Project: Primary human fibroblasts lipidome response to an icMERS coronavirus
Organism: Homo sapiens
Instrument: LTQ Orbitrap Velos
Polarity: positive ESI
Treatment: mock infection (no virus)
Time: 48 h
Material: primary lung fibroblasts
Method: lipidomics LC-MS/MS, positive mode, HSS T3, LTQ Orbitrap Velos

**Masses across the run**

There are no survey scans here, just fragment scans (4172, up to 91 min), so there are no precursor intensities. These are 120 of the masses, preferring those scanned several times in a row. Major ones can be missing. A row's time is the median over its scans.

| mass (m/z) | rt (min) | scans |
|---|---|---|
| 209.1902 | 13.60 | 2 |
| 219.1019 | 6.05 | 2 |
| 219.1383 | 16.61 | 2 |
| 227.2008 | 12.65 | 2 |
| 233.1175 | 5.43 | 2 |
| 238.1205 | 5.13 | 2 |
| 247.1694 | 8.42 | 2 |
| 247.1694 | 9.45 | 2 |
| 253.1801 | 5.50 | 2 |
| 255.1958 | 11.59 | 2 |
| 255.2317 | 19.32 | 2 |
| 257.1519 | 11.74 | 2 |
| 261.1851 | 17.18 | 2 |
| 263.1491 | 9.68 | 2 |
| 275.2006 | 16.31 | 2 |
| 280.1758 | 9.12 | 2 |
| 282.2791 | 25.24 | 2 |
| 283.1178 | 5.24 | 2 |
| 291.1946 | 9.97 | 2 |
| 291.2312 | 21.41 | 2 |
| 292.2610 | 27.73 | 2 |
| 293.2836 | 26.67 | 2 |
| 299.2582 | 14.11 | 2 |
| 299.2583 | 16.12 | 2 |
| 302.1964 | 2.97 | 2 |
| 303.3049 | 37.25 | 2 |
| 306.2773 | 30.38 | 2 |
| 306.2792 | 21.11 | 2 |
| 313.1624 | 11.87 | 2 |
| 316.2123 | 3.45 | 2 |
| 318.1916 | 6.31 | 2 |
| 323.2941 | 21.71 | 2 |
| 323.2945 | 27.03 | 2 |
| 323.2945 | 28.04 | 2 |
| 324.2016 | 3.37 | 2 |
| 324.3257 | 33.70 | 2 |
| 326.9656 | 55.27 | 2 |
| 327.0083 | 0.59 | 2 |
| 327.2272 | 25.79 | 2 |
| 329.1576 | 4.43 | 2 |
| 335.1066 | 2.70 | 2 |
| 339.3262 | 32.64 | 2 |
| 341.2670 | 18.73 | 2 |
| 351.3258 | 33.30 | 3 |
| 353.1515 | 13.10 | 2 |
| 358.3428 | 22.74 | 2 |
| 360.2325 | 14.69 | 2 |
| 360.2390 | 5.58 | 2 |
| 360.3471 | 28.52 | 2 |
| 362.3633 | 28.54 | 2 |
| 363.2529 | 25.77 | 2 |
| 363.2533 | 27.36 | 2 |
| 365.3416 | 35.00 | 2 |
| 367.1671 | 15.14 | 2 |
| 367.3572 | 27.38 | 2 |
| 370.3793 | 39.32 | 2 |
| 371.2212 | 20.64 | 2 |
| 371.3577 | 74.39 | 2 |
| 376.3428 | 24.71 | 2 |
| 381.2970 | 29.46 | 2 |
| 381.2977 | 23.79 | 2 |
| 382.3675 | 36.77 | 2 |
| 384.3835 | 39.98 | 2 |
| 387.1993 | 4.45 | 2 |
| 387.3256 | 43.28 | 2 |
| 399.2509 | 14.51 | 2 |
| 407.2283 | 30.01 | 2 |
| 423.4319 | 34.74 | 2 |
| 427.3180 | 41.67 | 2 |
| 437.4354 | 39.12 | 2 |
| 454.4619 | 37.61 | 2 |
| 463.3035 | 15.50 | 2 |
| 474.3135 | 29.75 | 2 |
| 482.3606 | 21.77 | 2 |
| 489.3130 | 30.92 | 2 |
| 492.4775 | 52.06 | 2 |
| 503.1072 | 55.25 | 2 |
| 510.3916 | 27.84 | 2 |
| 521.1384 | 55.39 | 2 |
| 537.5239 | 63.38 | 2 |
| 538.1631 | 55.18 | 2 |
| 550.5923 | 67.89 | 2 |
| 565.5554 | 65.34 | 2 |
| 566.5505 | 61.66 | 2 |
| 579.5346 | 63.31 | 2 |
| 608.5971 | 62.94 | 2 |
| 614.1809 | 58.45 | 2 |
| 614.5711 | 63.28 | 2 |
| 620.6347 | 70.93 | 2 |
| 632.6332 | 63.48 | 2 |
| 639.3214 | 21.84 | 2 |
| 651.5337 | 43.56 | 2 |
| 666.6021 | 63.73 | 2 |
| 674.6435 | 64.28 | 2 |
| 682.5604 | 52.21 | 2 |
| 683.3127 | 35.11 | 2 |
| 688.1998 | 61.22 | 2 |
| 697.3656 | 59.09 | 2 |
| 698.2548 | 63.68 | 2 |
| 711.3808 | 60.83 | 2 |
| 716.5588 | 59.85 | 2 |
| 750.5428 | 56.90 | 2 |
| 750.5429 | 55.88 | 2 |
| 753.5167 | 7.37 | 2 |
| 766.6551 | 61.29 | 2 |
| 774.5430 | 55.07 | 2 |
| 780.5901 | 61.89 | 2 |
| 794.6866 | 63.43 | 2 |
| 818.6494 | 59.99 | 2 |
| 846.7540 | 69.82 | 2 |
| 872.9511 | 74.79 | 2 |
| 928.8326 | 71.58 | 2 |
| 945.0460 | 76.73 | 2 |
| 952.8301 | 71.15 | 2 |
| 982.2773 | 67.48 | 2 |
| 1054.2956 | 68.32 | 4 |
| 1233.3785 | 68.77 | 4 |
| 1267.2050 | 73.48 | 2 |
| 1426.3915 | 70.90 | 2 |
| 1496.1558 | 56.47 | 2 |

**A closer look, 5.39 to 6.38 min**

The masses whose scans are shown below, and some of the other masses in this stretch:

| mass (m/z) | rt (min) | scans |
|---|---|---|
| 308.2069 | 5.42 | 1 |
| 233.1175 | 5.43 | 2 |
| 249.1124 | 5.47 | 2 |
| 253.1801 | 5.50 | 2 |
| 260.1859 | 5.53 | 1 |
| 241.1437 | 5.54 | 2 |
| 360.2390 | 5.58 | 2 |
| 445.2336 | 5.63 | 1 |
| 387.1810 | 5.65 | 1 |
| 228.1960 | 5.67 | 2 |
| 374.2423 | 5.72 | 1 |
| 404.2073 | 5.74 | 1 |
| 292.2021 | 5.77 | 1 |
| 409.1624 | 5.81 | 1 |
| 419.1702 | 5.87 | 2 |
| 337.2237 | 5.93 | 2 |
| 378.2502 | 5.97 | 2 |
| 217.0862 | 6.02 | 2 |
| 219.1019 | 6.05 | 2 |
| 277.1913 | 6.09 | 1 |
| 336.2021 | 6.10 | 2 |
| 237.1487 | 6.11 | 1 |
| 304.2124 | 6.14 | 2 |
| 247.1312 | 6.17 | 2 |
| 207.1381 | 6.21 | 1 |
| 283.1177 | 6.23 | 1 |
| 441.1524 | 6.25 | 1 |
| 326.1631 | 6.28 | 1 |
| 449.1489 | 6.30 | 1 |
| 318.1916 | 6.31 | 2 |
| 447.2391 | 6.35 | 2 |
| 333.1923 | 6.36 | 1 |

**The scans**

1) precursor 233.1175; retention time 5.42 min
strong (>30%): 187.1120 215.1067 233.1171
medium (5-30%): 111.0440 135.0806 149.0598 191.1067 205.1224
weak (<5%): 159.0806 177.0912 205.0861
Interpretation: Fragments: 215.1067 C14H15O2+, 187.1120 C13H15O+. C14H17O3+; most likely C14H16O3 as [M+H]+. No structure assigned.

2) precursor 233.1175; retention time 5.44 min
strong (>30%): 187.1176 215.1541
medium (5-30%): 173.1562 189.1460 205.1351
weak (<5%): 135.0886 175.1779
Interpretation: Composition C14H17O3+; not identified further. This scan alone may not settle the call. Much of the strong signal is not assigned to this ion.

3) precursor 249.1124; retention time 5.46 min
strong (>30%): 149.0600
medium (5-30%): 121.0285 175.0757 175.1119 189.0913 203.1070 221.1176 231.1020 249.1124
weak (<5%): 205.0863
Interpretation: Fragments: 221.1176 C13H17O3+, 203.1070 C13H15O2+, 189.0913 C12H13O2+, 175.1119 C12H15O+, 175.0757 C11H11O2+, 149.0600 C9H9O2+. Composition C14H17O4+; not identified further.

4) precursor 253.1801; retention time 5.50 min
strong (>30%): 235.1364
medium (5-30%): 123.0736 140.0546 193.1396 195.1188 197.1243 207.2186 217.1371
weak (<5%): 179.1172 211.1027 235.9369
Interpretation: Composition C15H25O3+; not identified further. This scan alone may not settle the call. Much of the strong signal is not assigned to this ion.

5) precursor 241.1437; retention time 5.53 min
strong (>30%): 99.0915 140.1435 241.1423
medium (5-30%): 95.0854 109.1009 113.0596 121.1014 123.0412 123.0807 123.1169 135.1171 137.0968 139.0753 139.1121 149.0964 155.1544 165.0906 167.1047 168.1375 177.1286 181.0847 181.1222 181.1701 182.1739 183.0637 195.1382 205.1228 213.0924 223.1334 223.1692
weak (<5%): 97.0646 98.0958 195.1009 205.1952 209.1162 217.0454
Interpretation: Assigned ions: 223.1334 C13H19O3+, 205.1228 C13H17O2+, 195.1382 C12H19O2+, 123.1169 C9H15+. C13H21O4+; most likely C13H20O4 as [M+H]+. No structure assigned.

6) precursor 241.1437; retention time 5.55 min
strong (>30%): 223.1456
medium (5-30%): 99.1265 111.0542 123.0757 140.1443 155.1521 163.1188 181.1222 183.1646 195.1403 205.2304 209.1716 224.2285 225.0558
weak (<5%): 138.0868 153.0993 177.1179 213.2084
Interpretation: Best ion formula, uncertain: C13H21O4+. This scan alone may not settle the call. Much of the strong signal is not assigned to this ion.

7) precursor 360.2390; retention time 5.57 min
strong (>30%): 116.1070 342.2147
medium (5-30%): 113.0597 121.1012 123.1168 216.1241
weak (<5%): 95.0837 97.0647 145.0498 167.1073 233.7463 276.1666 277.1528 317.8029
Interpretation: Fragments with one fitting formula: 123.1168 C9H15+, 121.1012 C9H13+, 116.1070 C6H14NO+, 113.0597 C6H9O2+.

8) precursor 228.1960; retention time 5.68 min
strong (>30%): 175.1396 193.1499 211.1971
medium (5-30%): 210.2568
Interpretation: Composition C13H26NO2+; not identified further. This scan alone may not settle the call. Much of the strong signal is not assigned to this ion.

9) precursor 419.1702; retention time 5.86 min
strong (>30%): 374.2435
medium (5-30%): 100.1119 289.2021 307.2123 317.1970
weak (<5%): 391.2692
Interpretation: Best ion formula, uncertain: C22H27O8+. This ion alone may not settle the call. Much of the strong signal is not assigned to this ion.

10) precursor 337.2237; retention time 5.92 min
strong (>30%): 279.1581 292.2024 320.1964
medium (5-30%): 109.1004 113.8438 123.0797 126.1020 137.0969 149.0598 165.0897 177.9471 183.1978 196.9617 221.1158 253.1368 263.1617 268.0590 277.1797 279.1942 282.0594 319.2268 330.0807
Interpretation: Best ion formula, uncertain: C17H29N4O3+. This scan alone may not settle the call.

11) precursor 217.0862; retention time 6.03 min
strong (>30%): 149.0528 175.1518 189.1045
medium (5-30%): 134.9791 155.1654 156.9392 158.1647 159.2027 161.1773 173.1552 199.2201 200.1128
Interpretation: Composition C13H13O3+; not identified further. This scan alone may not settle the call. Much of the strong signal is not assigned to this ion.

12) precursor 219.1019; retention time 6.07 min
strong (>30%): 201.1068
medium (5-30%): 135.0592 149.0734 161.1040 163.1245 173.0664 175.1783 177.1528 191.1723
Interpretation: Composition C13H15O3+; not identified further. This scan alone may not settle the call. Much of the strong signal is not assigned to this ion.

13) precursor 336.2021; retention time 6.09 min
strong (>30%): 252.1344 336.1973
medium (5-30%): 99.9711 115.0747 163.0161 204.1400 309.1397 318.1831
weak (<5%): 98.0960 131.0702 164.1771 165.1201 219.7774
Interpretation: Ranked ion formulas (unconfirmed): C15H30NO7+, score 0.43.

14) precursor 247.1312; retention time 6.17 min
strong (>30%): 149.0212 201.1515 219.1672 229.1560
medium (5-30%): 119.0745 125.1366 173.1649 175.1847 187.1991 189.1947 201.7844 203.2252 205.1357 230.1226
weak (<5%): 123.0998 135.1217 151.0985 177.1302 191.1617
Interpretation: Best ion formula, uncertain: C15H19O3+. This scan alone may not settle the call. Much of the strong signal is not assigned to this ion.

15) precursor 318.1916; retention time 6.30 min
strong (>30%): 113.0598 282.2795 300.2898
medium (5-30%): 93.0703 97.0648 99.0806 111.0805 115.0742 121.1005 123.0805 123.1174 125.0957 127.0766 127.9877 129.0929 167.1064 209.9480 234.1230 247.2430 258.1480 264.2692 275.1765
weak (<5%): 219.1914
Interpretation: Best ion formula, uncertain: C15H28NO6+. The call may need more than this one scan.

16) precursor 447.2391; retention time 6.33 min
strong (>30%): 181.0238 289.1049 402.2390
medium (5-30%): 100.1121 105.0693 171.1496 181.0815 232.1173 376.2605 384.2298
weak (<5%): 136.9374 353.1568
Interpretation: Fragments with one fitting formula: 171.1496 C9H19N2O+, 105.0693 C8H9+, 100.1121 C6H14N+.

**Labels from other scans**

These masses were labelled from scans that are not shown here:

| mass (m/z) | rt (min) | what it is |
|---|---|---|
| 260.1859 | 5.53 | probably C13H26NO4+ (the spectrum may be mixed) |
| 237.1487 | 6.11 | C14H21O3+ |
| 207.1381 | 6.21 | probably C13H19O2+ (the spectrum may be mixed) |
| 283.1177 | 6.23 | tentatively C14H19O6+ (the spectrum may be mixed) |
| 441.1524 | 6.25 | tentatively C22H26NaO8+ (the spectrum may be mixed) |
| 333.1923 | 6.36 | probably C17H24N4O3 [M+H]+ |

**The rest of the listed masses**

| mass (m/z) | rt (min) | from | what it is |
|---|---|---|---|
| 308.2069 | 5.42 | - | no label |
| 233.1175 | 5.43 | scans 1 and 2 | probably C14H16O3 [M+H]+ |
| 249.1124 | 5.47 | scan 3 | C14H17O4+ |
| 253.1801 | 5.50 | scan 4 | probably C15H25O3+ (the spectrum may be mixed) |
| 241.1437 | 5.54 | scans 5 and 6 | probably C13H20O4 [M+H]+ |
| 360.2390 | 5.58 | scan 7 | no label |
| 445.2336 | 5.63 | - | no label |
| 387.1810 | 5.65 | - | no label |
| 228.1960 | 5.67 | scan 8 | probably C13H26NO2+ (the spectrum may be mixed) |
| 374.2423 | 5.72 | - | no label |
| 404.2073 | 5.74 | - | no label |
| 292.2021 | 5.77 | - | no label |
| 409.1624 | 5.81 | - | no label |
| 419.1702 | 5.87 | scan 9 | tentatively C22H27O8+ (the spectrum may be mixed) |
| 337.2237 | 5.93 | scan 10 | tentatively C17H29N4O3+ |
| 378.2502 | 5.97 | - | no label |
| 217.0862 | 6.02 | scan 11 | probably C13H13O3+ (the spectrum may be mixed) |
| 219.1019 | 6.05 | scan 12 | probably C13H15O3+ (the spectrum may be mixed) |
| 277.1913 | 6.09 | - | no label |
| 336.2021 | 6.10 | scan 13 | no label |
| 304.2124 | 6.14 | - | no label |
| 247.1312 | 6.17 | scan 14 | tentatively C15H19O3+ (the spectrum may be mixed) |
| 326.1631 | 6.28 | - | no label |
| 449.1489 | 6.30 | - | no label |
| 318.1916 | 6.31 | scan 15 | tentatively C15H28NO6+ |
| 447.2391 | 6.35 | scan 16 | no label |